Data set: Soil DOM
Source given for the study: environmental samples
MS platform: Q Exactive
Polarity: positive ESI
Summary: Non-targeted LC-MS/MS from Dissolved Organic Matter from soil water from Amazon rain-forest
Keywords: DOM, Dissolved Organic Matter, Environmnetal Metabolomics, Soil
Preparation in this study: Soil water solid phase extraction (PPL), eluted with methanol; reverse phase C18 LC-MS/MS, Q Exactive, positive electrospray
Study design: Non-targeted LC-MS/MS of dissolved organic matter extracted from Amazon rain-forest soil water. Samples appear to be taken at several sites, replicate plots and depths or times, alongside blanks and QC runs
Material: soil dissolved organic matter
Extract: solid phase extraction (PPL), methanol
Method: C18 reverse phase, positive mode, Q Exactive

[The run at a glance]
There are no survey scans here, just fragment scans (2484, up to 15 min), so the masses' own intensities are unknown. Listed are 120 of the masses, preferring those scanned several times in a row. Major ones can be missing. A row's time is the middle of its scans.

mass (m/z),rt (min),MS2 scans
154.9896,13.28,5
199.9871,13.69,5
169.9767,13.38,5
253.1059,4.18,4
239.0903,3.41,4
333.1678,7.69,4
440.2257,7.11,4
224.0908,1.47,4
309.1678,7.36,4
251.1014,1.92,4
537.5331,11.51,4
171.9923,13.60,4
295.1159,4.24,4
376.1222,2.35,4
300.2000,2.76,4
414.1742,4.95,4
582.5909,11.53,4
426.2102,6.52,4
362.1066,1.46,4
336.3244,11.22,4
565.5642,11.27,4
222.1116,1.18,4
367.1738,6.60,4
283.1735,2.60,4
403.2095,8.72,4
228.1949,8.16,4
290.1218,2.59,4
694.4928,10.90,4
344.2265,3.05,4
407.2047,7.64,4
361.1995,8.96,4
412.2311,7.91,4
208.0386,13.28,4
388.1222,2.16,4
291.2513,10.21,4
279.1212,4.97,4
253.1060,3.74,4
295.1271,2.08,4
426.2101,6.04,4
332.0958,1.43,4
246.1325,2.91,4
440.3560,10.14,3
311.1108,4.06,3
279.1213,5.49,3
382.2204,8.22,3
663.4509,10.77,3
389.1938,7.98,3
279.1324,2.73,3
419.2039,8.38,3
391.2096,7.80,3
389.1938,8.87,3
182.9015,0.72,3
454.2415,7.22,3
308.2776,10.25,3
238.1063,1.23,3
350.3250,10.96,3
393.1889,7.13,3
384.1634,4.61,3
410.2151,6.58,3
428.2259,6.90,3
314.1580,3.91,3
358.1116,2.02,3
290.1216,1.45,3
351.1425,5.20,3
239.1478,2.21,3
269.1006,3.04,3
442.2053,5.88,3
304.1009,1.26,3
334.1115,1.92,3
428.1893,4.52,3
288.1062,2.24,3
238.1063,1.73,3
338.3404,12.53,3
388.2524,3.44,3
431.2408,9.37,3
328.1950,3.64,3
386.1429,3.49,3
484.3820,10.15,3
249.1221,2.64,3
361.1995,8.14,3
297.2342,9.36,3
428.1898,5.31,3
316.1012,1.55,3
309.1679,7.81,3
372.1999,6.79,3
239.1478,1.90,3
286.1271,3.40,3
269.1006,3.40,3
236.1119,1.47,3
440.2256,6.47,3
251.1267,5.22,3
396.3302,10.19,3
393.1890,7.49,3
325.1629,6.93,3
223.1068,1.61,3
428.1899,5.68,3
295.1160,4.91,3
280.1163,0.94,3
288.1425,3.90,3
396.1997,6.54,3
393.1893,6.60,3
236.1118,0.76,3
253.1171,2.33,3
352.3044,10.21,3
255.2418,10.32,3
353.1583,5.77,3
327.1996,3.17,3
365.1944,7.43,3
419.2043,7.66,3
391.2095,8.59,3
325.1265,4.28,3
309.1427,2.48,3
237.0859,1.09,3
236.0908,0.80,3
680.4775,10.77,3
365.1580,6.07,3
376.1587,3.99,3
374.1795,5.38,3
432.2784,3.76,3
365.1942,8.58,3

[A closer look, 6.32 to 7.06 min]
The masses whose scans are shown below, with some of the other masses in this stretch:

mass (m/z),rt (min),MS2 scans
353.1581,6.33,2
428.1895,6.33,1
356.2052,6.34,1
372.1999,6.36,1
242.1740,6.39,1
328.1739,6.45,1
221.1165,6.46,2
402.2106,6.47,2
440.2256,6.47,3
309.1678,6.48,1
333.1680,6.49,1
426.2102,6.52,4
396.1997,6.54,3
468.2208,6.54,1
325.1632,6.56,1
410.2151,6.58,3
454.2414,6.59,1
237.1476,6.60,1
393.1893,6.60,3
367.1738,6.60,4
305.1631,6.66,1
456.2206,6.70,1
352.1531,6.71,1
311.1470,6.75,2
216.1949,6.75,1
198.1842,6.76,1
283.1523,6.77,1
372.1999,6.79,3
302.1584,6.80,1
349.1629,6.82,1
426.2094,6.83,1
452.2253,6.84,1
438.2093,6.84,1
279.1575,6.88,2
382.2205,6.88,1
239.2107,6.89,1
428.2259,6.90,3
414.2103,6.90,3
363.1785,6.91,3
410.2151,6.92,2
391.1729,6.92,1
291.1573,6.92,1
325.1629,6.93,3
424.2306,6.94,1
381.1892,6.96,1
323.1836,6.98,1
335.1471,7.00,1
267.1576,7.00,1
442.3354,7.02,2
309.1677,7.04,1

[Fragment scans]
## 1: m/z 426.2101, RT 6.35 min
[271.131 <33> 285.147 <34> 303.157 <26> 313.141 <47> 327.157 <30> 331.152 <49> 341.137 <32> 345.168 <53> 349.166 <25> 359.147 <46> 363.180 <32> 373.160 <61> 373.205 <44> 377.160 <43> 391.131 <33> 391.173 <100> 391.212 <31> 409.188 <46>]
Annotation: Ion C21H32NO8+, likely [M+NH4]+ of C21H28O8; structure open. This scan alone may not settle the call. Estimated probability 0.78.
Peak formulas, by exact mass: m/z 285.147 C18H21O3+; m/z 313.141 C19H21O4+; m/z 327.157 C20H23O4+; m/z 331.152 C19H23O5+; m/z 341.137 C20H21O5+; m/z 345.168 C20H25O5+; m/z 359.147 C20H23O6+; m/z 363.180 C20H27O6+ (CH5NO2 lost); m/z 391.173 C21H27O7+ (H2O + NH3 lost)

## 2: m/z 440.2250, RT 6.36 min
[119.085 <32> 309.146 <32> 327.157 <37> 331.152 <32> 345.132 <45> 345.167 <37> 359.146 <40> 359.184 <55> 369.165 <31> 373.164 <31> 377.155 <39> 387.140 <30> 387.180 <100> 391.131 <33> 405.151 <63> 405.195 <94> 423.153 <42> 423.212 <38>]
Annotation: Ion C22H34NO8+, likely [M+NH4]+ of C22H30O8; structure open. Estimated probability 0.95.
Peak formulas, by exact mass: m/z 119.085 C9H11+; m/z 309.146 C20H21O3+; m/z 327.157 C20H23O4+; m/z 331.152 C19H23O5+; m/z 345.132 C19H21O6+; m/z 345.167 C20H25O5+; m/z 359.146 C20H23O6+; m/z 359.184 C21H27O5+; m/z 373.164 C21H25O6+

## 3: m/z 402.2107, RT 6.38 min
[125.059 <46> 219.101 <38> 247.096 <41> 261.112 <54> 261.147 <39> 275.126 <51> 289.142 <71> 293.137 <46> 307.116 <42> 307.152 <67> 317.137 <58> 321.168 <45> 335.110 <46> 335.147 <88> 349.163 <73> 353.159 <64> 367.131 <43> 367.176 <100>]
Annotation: Ion C19H32NO8+, likely [M+NH4]+ of C19H28O8; structure open. Estimated probability 0.95.
Peak formulas, by exact mass: m/z 125.059 C7H9O2+; m/z 219.101 C13H15O3+; m/z 261.147 C16H21O3+; m/z 275.126 C16H19O4+; m/z 289.142 C17H21O4+; m/z 293.137 C16H21O5+; m/z 307.116 C16H19O6+; m/z 307.152 C17H23O5+; m/z 317.137 C18H21O5+; m/z 321.168 C18H25O5+; m/z 335.147 C18H23O6+; m/z 349.163 C19H25O6+ (2 H2O + NH3 lost); m/z 353.159 C18H25O7+

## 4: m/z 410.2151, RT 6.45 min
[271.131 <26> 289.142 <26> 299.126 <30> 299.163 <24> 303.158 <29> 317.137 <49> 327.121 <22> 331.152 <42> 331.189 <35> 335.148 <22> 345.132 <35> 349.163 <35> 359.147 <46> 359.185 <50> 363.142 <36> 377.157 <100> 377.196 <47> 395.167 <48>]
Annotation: Ion C21H32NO7+, likely [M+NH4]+ of C21H28O7; structure open. This scan alone may not settle the call. Estimated probability 0.90.
Peak formulas, by exact mass: m/z 289.142 C17H21O4+; m/z 299.126 C18H19O4+; m/z 299.163 C19H23O3+; m/z 303.158 C18H23O4+; m/z 317.137 C18H21O5+; m/z 331.152 C19H23O5+; m/z 331.189 C20H27O4+ (CH5NO3 lost); m/z 335.148 C18H23O6+ (C3H9NO lost); m/z 349.163 C19H25O6+ (C2H7NO lost)

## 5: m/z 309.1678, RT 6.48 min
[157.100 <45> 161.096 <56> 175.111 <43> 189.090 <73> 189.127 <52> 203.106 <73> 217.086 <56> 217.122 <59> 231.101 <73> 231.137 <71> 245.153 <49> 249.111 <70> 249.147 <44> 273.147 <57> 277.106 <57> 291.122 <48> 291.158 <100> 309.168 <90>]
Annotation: Ion formula C17H25O5+; adduct and structure open. Estimated probability 0.99.
Peak formulas, by exact mass: m/z 157.100 C12H13+; m/z 161.096 C11H13O+; m/z 175.111 C12H15O+; m/z 189.090 C12H13O2+; m/z 189.127 C13H17O+; m/z 203.106 C13H15O2+; m/z 217.122 C14H17O2+ (C3H8O3 lost); m/z 231.101 C14H15O3+; m/z 231.137 C15H19O2+ (C2H6O3 lost); m/z 245.153 C16H21O2+ (CH2O2 + H2O lost); m/z 249.111 C14H17O4+ (C3H8O lost); m/z 249.147 C15H21O3+ (C2H4O2 lost); m/z 273.147 C17H21O3+ (2 H2O lost); m/z 291.158 C17H23O4+ (H2O lost); m/z 309.168 C17H25O5+ (precursor)

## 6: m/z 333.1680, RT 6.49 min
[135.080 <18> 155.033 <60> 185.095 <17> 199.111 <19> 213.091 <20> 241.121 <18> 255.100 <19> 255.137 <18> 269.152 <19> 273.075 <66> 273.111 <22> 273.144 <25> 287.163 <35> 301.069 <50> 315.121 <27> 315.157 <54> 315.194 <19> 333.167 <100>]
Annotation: Ion formula C19H25O5+; adduct and structure open. Estimated probability 0.97.
Peak formulas, by exact mass: m/z 135.080 C9H11O+; m/z 155.033 C7H7O4+; m/z 185.095 C13H13O+; m/z 199.111 C14H15O+; m/z 213.091 C14H13O2+; m/z 241.121 C16H17O2+ (C3H8O3 lost); m/z 255.100 C16H15O3+; m/z 255.137 C17H19O2+ (C2H6O3 lost); m/z 269.152 C18H21O2+ (CH2O2 + H2O lost); m/z 273.111 C16H17O4+ (C3H8O lost); m/z 287.163 C18H23O3+ (CH2O2 lost); m/z 315.157 C19H23O4+ (H2O lost); m/z 333.167 C19H25O5+ (precursor)

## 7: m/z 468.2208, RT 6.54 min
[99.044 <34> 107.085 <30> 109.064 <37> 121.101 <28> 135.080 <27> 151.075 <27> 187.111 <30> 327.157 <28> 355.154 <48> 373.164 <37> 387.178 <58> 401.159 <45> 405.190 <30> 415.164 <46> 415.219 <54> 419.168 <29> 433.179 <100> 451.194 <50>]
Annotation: Ion formula C23H34NO9+; adduct and structure open. Estimated probability 1.00.
Peak formulas, by exact mass: m/z 99.044 C5H7O2+; m/z 107.085 C8H11+; m/z 109.064 C7H9O+; m/z 121.101 C9H13+; m/z 135.080 C9H11O+; m/z 151.075 C9H11O2+; m/z 187.111 C13H15O+; m/z 327.157 C20H23O4+; m/z 373.164 C21H25O6+; m/z 387.178 C22H27O6+; m/z 401.159 C22H25O7+; m/z 405.190 C22H29O7+ (CH5NO2 lost); m/z 415.219 C20H33NO8+•; m/z 419.168 C22H27O8+; m/z 451.194 C23H31O9+ (NH3 lost)

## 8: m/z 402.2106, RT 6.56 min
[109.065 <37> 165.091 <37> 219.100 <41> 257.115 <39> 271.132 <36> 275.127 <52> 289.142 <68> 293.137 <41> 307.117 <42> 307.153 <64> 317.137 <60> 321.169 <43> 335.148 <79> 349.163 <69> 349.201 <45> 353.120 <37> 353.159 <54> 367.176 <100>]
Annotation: Ion C19H32NO8+, likely [M+NH4]+ of C19H28O8; structure open. Estimated probability 0.94.
Peak formulas, by exact mass: m/z 109.065 C7H9O+; m/z 165.091 C10H13O2+; m/z 219.100 C13H15O3+; m/z 271.132 C17H19O3+; m/z 275.127 C16H19O4+; m/z 289.142 C17H21O4+; m/z 293.137 C16H21O5+; m/z 307.117 C16H19O6+; m/z 307.153 C17H23O5+; m/z 317.137 C18H21O5+; m/z 321.169 C18H25O5+; m/z 335.148 C18H23O6+; m/z 349.163 C19H25O6+ (2 H2O + NH3 lost); m/z 353.159 C18H25O7+

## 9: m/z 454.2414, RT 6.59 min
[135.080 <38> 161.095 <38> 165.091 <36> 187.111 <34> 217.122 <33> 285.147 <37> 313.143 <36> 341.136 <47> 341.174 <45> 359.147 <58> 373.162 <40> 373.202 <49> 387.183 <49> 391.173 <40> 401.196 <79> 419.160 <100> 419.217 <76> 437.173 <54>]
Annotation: Ion C23H36NO8+, likely [M+NH4]+ of C23H32O8; structure open. Estimated probability 0.96.
Peak formulas, by exact mass: m/z 135.080 C9H11O+; m/z 161.095 C11H13O+; m/z 165.091 C10H13O2+; m/z 187.111 C13H15O+; m/z 217.122 C14H17O2+; m/z 341.136 C20H21O5+; m/z 341.174 C21H25O4+; m/z 359.147 C20H23O6+; m/z 373.162 C21H25O6+; m/z 391.173 C21H27O7+

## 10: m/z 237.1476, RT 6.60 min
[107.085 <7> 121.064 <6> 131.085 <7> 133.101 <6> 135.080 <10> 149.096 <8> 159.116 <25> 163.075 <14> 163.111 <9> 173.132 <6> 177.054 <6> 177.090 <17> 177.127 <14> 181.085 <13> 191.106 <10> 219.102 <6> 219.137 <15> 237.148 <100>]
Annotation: Ion C14H21O3+, likely [M+H]+ of C14H20O3; structure open. Estimated probability 0.89.
Peak formulas, by exact mass: m/z 107.085 C8H11+; m/z 121.064 C8H9O+; m/z 131.085 C10H11+; m/z 133.101 C10H13+; m/z 135.080 C9H11O+; m/z 149.096 C10H13O+ (C4H8O2 lost); m/z 159.116 C12H15+ (C2H6O3 lost); m/z 163.075 C10H11O2+ (C4H10O lost); m/z 163.111 C11H15O+ (C3H6O2 lost); m/z 173.132 C13H17+ (CH2O2 + H2O lost); m/z 177.090 C11H13O2+ (C3H8O lost); m/z 177.127 C12H17O+ (C2H4O2 lost); m/z 181.085 C10H13O3+ (C4H8 lost); m/z 191.106 C12H15O2+ (C2H6O lost); m/z 219.137 C14H19O2+ (H2O lost); m/z 237.148 C14H21O3+ (precursor)

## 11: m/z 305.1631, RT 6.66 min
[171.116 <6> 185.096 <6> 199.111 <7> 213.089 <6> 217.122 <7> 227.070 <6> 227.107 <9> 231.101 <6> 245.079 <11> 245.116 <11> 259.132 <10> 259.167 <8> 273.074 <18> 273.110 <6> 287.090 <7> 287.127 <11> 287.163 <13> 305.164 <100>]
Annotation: Tentative composition C20H21N2O+. This ion alone may not settle the call.

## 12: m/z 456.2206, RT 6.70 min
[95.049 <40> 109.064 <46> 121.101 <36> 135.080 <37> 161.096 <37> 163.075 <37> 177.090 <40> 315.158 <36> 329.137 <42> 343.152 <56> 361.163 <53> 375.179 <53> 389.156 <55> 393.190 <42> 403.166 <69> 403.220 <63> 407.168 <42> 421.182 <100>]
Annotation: Tentative composition C22H34NO9+. Estimated probability 0.81.
Peak formulas, by exact mass: m/z 95.049 C6H7O+; m/z 109.064 C7H9O+; m/z 121.101 C9H13+; m/z 135.080 C9H11O+; m/z 161.096 C11H13O+; m/z 163.075 C10H11O2+; m/z 177.090 C11H13O2+; m/z 315.158 C19H23O4+; m/z 329.137 C19H21O5+; m/z 343.152 C20H23O5+; m/z 361.163 C20H25O6+; m/z 375.179 C21H27O6+; m/z 393.190 C21H29O7+ (CH5NO2 lost); m/z 407.168 C21H27O8+

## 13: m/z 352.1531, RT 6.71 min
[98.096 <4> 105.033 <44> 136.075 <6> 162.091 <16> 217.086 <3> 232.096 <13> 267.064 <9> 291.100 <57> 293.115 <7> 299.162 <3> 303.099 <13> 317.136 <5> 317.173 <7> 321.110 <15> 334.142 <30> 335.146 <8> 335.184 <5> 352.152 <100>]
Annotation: Ion formula C21H22NO4+; adduct and structure open. Estimated probability 1.00.
Peak formulas, by exact mass: m/z 98.096 C6H12N+; m/z 105.033 C7H5O+; m/z 136.075 C8H10NO+; m/z 162.091 C10H12NO+; m/z 217.086 C13H13O3+; m/z 232.096 C13H14NO3+; m/z 267.064 C16H11O4+ (C5H11N lost); m/z 291.100 C19H15O3+ (C2H7NO lost); m/z 293.115 C19H17O3+ (C2H5NO lost); m/z 321.110 C20H17O4+ (CH5N lost); m/z 334.142 C21H20NO3+ (H2O lost); m/z 352.152 C21H22NO4+ (precursor)

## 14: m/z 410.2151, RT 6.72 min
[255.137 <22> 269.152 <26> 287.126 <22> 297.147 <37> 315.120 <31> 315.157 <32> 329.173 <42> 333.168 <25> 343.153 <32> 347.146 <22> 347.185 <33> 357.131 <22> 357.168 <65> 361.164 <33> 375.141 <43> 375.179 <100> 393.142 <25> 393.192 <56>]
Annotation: Ion C21H32NO7+, likely [M+NH4]+ of C21H28O7; structure open. Estimated probability 0.94.
Peak formulas, by exact mass: m/z 269.152 C18H21O2+; m/z 297.147 C19H21O3+; m/z 315.157 C19H23O4+; m/z 329.173 C20H25O4+; m/z 333.168 C19H25O5+ (C2H7NO2 lost); m/z 343.153 C20H23O5+; m/z 347.146 C19H23O6+; m/z 347.185 C20H27O5+ (CH5NO2 lost); m/z 357.168 C21H25O5+ (2 H2O + NH3 lost); m/z 361.164 C20H25O6+; m/z 375.179 C21H27O6+ (H2O + NH3 lost)

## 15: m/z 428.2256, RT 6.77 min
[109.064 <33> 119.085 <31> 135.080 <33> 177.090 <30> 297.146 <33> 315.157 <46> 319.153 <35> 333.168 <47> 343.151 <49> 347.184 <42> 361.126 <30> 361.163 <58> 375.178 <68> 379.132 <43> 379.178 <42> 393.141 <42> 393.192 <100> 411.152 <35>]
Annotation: Ion C21H34NO8+, likely [M+NH4]+ of C21H30O8; structure open. Estimated probability 0.94.
Peak formulas, by exact mass: m/z 109.064 C7H9O+; m/z 119.085 C9H11+; m/z 135.080 C9H11O+; m/z 177.090 C11H13O2+; m/z 315.157 C19H23O4+; m/z 319.153 C18H23O5+; m/z 333.168 C19H25O5+; m/z 347.184 C20H27O5+; m/z 361.163 C20H25O6+; m/z 375.178 C21H27O6+ (2 H2O + NH3 lost)

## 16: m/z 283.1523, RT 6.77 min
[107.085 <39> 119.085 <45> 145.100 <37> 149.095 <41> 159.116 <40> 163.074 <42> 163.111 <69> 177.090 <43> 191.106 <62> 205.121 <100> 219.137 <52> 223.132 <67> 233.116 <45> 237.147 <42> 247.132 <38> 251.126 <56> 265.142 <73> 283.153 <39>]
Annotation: Ion C15H23O5+, likely [M+H]+ of C15H22O5; structure open. Estimated probability 0.84.
Chance of each structure for C15H22O5 [M+H]+: artemisinin, CC1CCC2C(C)C(=O)OC3OC4(C)CCC1C32OO4 45%; 3,4-dimethyl-5-carboxyethyl-2-furanhexanoic acid, Cc1c(CCCCCC(=O)O)oc(CCC(=O)O)c1C 6%; CC1CCC2C(C)C(=O)OC3OC4(C)OC4CC1C32O 6%; CCC12CCC3C(C)CCC4CC(=O)OC(O1)C43OO2 5%; none of these 38%
Peak formulas, by exact mass: m/z 107.085 C8H11+; m/z 119.085 C9H11+; m/z 145.100 C11H13+; m/z 149.095 C10H13O+; m/z 159.116 C12H15+; m/z 163.074 C10H11O2+; m/z 163.111 C11H15O+; m/z 177.090 C11H13O2+; m/z 191.106 C12H15O2+ (C3H8O3 lost); m/z 205.121 C13H17O2+ (C2H6O3 lost); m/z 219.137 C14H19O2+ (CH2O2 + H2O lost); m/z 223.132 C13H19O3+ (C2H4O2 lost); m/z 233.116 C14H17O3+; m/z 237.147 C14H21O3+ (CH2O2 lost); m/z 247.132 C15H19O3+ (2 H2O lost); m/z 251.126 C14H19O4+ (CH4O lost); m/z 265.142 C15H21O4+ (H2O lost); m/z 283.153 C15H23O5+ (precursor)

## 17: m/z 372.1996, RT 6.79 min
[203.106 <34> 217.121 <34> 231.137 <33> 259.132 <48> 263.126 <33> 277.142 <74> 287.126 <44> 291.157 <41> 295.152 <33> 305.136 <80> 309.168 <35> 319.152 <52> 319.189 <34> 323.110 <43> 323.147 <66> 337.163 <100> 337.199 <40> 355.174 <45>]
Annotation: Ion C18H30NO7+, likely [M+NH4]+ of C18H26O7; structure open. Estimated probability 0.96. Class: Prenol lipids.
Peak formulas, by exact mass: m/z 203.106 C13H15O2+; m/z 231.137 C15H19O2+; m/z 259.132 C16H19O3+; m/z 263.126 C15H19O4+; m/z 277.142 C16H21O4+; m/z 287.126 C17H19O4+; m/z 291.157 C17H23O4+; m/z 295.152 C16H23O5+ (C2H7NO2 lost); m/z 305.136 C17H21O5+; m/z 309.168 C17H25O5+ (CH5NO2 lost); m/z 319.152 C18H23O5+ (2 H2O + NH3 lost); m/z 323.147 C17H23O6+; m/z 337.163 C18H25O6+ (H2O + NH3 lost); m/z 355.174 C18H27O7+ (NH3 lost)

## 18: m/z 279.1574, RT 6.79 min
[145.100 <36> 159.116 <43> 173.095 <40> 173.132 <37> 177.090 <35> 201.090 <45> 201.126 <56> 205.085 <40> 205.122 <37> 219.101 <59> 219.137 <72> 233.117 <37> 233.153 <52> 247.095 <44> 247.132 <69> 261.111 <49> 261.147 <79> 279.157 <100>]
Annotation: Ion formula C16H23O4+; adduct and structure open. Estimated probability 0.99.
Peak formulas, by exact mass: m/z 145.100 C11H13+; m/z 159.116 C12H15+; m/z 173.095 C12H13O+; m/z 173.132 C13H17+; m/z 177.090 C11H13O2+; m/z 201.090 C13H13O2+; m/z 201.126 C14H17O+ (C2H6O3 lost); m/z 205.085 C12H13O3+ (C4H10O lost); m/z 205.122 C13H17O2+ (C3H6O2 lost); m/z 219.101 C13H15O3+ (C3H8O lost); m/z 219.137 C14H19O2+ (C2H4O2 lost); m/z 233.117 C14H17O3+ (C2H6O lost); m/z 233.153 C15H21O2+ (CH2O2 lost); m/z 247.132 C15H19O3+ (CH4O lost); m/z 261.147 C16H21O3+ (H2O lost); m/z 279.157 C16H23O4+ (precursor)

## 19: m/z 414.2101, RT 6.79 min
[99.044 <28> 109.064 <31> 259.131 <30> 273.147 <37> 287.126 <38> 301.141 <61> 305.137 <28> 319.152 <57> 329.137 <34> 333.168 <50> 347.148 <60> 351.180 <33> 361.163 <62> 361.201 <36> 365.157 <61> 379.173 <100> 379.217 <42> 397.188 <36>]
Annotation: Ion C20H32NO8+, likely [M+NH4]+ of C20H28O8; structure open. Estimated probability 0.95.
Peak formulas, by exact mass: m/z 99.044 C5H7O2+; m/z 109.064 C7H9O+; m/z 273.147 C17H21O3+; m/z 287.126 C17H19O4+; m/z 301.141 C18H21O4+; m/z 305.137 C17H21O5+; m/z 319.152 C18H23O5+; m/z 329.137 C19H21O5+; m/z 333.168 C19H25O5+; m/z 347.148 C19H23O6+; m/z 351.180 C19H27O6+ (CH5NO2 lost); m/z 361.163 C20H25O6+ (2 H2O + NH3 lost); m/z 365.157 C19H25O7+; m/z 379.173 C20H27O7+ (H2O + NH3 lost)

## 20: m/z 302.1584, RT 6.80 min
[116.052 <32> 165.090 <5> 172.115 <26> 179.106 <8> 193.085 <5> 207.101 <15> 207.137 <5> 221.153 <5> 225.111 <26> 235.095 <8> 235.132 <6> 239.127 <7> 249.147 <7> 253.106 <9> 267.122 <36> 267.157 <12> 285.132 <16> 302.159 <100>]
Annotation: Ion C14H24NO6+, likely [M+NH4]+ of C14H20O6; structure open. Estimated probability 0.98.
Peak formulas, by exact mass: m/z 165.090 C10H13O2+; m/z 179.106 C11H15O2+; m/z 193.085 C11H13O3+; m/z 207.101 C12H15O3+; m/z 207.137 C13H19O2+ (CH5NO4 lost); m/z 225.111 C12H17O4+ (C2H7NO2 lost); m/z 235.095 C13H15O4+; m/z 239.127 C13H19O4+ (CH5NO2 lost); m/z 253.106 C13H17O5+; m/z 267.122 C14H19O5+ (H2O + NH3 lost); m/z 285.132 C14H21O6+ (NH3 lost); m/z 302.159 C14H24NO6+ (precursor)

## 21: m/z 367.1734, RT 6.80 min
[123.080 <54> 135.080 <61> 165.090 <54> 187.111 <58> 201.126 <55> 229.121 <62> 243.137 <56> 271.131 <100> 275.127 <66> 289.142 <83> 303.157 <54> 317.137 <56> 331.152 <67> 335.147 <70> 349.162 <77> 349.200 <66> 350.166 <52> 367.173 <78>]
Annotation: Ion formula C19H27O7+; adduct and structure open. Estimated probability 1.00.
Peak formulas, by exact mass: m/z 123.080 C8H11O+; m/z 135.080 C9H11O+; m/z 165.090 C10H13O2+; m/z 187.111 C13H15O+; m/z 201.126 C14H17O+; m/z 229.121 C15H17O2+; m/z 243.137 C16H19O2+; m/z 271.131 C17H19O3+; m/z 275.127 C16H19O4+ (C3H8O3 lost); m/z 289.142 C17H21O4+ (C2H6O3 lost); m/z 303.157 C18H23O4+ (CH2O2 + H2O lost); m/z 317.137 C18H21O5+; m/z 331.152 C19H23O5+ (2 H2O lost); m/z 335.147 C18H23O6+ (CH4O lost); m/z 367.173 C19H27O7+ (precursor)

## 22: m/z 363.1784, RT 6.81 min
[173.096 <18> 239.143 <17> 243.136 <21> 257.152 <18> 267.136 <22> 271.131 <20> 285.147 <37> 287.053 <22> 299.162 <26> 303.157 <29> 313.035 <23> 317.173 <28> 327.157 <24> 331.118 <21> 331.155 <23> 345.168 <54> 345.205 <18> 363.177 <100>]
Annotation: Ion formula C20H27O6+; adduct and structure open. Estimated probability 1.00.
Peak formulas, by exact mass: m/z 173.096 C12H13O+; m/z 239.143 C17H19O+; m/z 243.136 C16H19O2+; m/z 257.152 C17H21O2+; m/z 267.136 C18H19O2+; m/z 271.131 C17H19O3+ (C3H8O3 lost); m/z 285.147 C18H21O3+ (C2H6O3 lost); m/z 299.162 C19H23O3+ (CH2O2 + H2O lost); m/z 303.157 C18H23O4+ (C2H4O2 lost); m/z 317.173 C19H25O4+ (CH2O2 lost); m/z 327.157 C20H23O4+ (2 H2O lost); m/z 345.168 C20H25O5+ (H2O lost); m/z 363.177 C20H27O6+ (precursor)

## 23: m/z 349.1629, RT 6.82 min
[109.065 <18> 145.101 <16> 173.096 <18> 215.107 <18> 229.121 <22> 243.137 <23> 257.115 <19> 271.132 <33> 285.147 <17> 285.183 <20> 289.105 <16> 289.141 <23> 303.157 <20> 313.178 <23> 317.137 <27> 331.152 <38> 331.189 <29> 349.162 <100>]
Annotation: Ion formula C19H25O6+; adduct and structure open. Estimated probability 1.00.
Peak formulas, by exact mass: m/z 109.065 C7H9O+; m/z 145.101 C11H13+; m/z 173.096 C12H13O+; m/z 215.107 C14H15O2+; m/z 229.121 C15H17O2+; m/z 243.137 C16H19O2+; m/z 257.115 C16H17O3+ (C3H8O3 lost); m/z 271.132 C17H19O3+ (C2H6O3 lost); m/z 285.147 C18H21O3+ (CH2O2 + H2O lost); m/z 289.105 C16H17O5+ (C3H8O lost); m/z 289.141 C17H21O4+ (C2H4O2 lost); m/z 303.157 C18H23O4+ (CH2O2 lost); m/z 317.137 C18H21O5+ (CH4O lost); m/z 331.152 C19H23O5+ (H2O lost); m/z 349.162 C19H25O6+ (precursor)

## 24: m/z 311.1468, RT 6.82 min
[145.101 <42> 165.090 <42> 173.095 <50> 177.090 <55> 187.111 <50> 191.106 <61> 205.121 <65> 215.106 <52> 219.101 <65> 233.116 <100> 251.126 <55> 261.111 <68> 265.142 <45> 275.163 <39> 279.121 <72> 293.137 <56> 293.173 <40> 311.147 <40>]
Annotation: Tentative composition C16H23O6+. Estimated probability 0.58.
Peak formulas, by exact mass: m/z 145.101 C11H13+; m/z 165.090 C10H13O2+; m/z 173.095 C12H13O+; m/z 177.090 C11H13O2+; m/z 187.111 C13H15O+; m/z 191.106 C12H15O2+; m/z 205.121 C13H17O2+; m/z 215.106 C14H15O2+; m/z 219.101 C13H15O3+ (C3H8O3 lost); m/z 233.116 C14H17O3+ (C2H6O3 lost); m/z 251.126 C14H19O4+ (C2H4O2 lost); m/z 261.111 C15H17O4+; m/z 265.142 C15H21O4+ (CH2O2 lost); m/z 279.121 C15H19O5+ (CH4O lost); m/z 293.137 C16H21O5+ (H2O lost); m/z 311.147 C16H23O6+ (precursor)

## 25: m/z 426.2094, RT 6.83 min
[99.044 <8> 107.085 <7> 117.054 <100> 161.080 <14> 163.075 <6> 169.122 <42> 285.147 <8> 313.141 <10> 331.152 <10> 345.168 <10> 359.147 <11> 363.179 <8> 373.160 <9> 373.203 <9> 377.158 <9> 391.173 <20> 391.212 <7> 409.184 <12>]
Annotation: Ion C21H32NO8+, likely [M+NH4]+ of C21H28O8; structure open. Estimated probability 0.82.
Peak formulas, by exact mass: m/z 99.044 C5H7O2+; m/z 107.085 C8H11+; m/z 117.054 C5H9O3+; m/z 161.080 C7H13O4+; m/z 163.075 C10H11O2+; m/z 169.122 C10H17O2+; m/z 285.147 C18H21O3+; m/z 331.152 C19H23O5+; m/z 345.168 C20H25O5+; m/z 359.147 C20H23O6+; m/z 363.179 C20H27O6+ (CH5NO2 lost); m/z 377.158 C20H25O7+; m/z 391.173 C21H27O7+ (H2O + NH3 lost); m/z 409.184 C21H29O8+ (NH3 lost)

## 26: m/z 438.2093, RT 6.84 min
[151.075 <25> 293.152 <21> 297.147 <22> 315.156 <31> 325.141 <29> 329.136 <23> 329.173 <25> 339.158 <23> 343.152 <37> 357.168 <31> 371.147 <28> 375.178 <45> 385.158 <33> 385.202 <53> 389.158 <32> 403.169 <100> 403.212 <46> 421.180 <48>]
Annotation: Ion C22H32NO8+, likely [M+NH4]+ of C22H28O8; structure open. Estimated probability 0.89.
Peak formulas, by exact mass: m/z 151.075 C9H11O2+; m/z 293.152 C20H21O2+; m/z 297.147 C19H21O3+; m/z 325.141 C20H21O4+; m/z 329.173 C20H25O4+; m/z 339.158 C21H23O4+; m/z 343.152 C20H23O5+; m/z 357.168 C21H25O5+; m/z 371.147 C21H23O6+; m/z 375.178 C21H27O6+ (CH5NO2 lost); m/z 389.158 C21H25O7+

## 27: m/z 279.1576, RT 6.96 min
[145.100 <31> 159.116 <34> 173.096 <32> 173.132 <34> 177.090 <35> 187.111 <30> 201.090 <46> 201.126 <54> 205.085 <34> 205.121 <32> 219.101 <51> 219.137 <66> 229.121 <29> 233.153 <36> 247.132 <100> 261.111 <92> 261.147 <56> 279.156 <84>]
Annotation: Ion formula C16H23O4+; adduct and structure open. Estimated probability 1.00.
Peak formulas, by exact mass: m/z 145.100 C11H13+; m/z 159.116 C12H15+; m/z 173.096 C12H13O+; m/z 173.132 C13H17+; m/z 177.090 C11H13O2+; m/z 187.111 C13H15O+ (C3H8O3 lost); m/z 201.090 C13H13O2+; m/z 201.126 C14H17O+ (C2H6O3 lost); m/z 205.085 C12H13O3+ (C4H10O lost); m/z 205.121 C13H17O2+ (C3H6O2 lost); m/z 219.101 C13H15O3+ (C3H8O lost); m/z 219.137 C14H19O2+ (C2H4O2 lost); m/z 229.121 C15H17O2+; m/z 233.153 C15H21O2+ (CH2O2 lost); m/z 247.132 C15H19O3+ (CH4O lost); m/z 261.147 C16H21O3+ (H2O lost); m/z 279.156 C16H23O4+ (precursor)

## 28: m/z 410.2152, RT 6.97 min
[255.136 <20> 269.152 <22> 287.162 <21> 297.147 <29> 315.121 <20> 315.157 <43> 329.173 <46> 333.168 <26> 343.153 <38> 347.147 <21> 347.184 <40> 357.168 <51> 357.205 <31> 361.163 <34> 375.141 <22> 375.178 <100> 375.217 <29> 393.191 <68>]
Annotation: Ion C21H32NO7+, likely [M+NH4]+ of C21H28O7; structure open. Estimated probability 0.94.
Peak formulas, by exact mass: m/z 269.152 C18H21O2+; m/z 287.162 C18H23O3+; m/z 297.147 C19H21O3+; m/z 315.121 C18H19O5+; m/z 315.157 C19H23O4+; m/z 329.173 C20H25O4+; m/z 333.168 C19H25O5+ (C2H7NO2 lost); m/z 343.153 C20H23O5+; m/z 347.147 C19H23O6+; m/z 347.184 C20H27O5+ (CH5NO2 lost); m/z 357.168 C21H25O5+ (2 H2O + NH3 lost); m/z 361.163 C20H25O6+; m/z 375.178 C21H27O6+ (H2O + NH3 lost)

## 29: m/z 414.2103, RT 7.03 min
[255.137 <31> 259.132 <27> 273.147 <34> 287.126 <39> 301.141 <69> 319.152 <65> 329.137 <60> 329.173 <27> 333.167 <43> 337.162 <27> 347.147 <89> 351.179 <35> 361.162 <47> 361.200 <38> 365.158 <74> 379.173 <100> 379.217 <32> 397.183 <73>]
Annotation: Ion C20H32NO8+, likely [M+NH4]+ of C20H28O8; structure open. Estimated probability 0.94.
Peak formulas, by exact mass: m/z 255.137 C17H19O2+; m/z 273.147 C17H21O3+; m/z 287.126 C17H19O4+; m/z 301.141 C18H21O4+; m/z 319.152 C18H23O5+; m/z 329.137 C19H21O5+; m/z 333.167 C19H25O5+; m/z 337.162 C18H25O6+ (C2H7NO2 lost); m/z 347.147 C19H23O6+; m/z 351.179 C19H27O6+ (CH5NO2 lost); m/z 365.158 C19H25O7+; m/z 379.173 C20H27O7+ (H2O + NH3 lost); m/z 397.183 C20H29O8+ (NH3 lost)

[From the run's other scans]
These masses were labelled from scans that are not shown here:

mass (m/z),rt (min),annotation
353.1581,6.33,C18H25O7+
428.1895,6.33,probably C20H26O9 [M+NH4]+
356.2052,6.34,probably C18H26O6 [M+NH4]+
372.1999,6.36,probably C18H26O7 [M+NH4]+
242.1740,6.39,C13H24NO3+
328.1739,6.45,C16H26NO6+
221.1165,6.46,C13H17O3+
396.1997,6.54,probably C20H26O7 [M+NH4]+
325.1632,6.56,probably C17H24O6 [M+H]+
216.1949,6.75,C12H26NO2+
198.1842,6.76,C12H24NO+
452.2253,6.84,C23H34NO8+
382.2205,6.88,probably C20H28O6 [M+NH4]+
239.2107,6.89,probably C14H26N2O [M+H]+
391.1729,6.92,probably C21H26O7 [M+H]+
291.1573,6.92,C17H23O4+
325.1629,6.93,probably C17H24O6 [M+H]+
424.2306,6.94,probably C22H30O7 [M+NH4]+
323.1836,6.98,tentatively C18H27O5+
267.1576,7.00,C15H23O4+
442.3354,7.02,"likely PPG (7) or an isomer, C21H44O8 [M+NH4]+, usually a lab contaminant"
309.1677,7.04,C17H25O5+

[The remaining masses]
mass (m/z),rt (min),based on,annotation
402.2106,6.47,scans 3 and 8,probably C19H28O8 [M+NH4]+
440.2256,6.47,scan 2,probably C22H30O8 [M+NH4]+
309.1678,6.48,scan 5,C17H25O5+
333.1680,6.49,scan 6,C19H25O5+
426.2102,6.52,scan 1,probably C21H28O8 [M+NH4]+
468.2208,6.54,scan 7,C23H34NO9+
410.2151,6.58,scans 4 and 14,probably C21H28O7 [M+NH4]+
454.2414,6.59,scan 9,probably C23H32O8 [M+NH4]+
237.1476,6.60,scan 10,probably C14H20O3 [M+H]+
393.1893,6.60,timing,probably [M+H]+ of the molecule that gives 410.2151 (C21H28O7)
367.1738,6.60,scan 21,C19H27O7+
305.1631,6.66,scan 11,tentatively C20H21N2O+
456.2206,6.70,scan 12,tentatively C22H34NO9+
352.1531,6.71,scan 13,C21H22NO4+
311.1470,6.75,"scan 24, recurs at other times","tentatively C16H23O6+ (perhaps background, or a peak's tail)"
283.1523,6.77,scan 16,probably C15H22O5 [M+H]+
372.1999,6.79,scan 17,probably C18H26O7 [M+NH4]+
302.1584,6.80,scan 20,probably C14H20O6 [M+NH4]+
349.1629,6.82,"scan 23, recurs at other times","C19H25O6+ (perhaps background, or a peak's tail)"
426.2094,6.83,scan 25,probably C21H28O8 [M+NH4]+
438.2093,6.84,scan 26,probably C22H28O8 [M+NH4]+
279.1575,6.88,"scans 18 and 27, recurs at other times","C16H23O4+ (perhaps background, or a peak's tail)"
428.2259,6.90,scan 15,probably C21H30O8 [M+NH4]+
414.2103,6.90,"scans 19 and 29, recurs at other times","probably C20H28O8 [M+NH4]+ (perhaps background, or a peak's tail)"
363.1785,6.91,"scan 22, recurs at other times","C20H27O6+ (perhaps background, or a peak's tail)"
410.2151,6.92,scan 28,probably C21H28O7 [M+NH4]+
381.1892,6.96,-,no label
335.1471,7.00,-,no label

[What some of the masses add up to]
- At 6.58 min, 2 masses probably come from one molecule, C21H28O7: 410.2151 [M+NH4]+ and 393.1893 [M+H]+.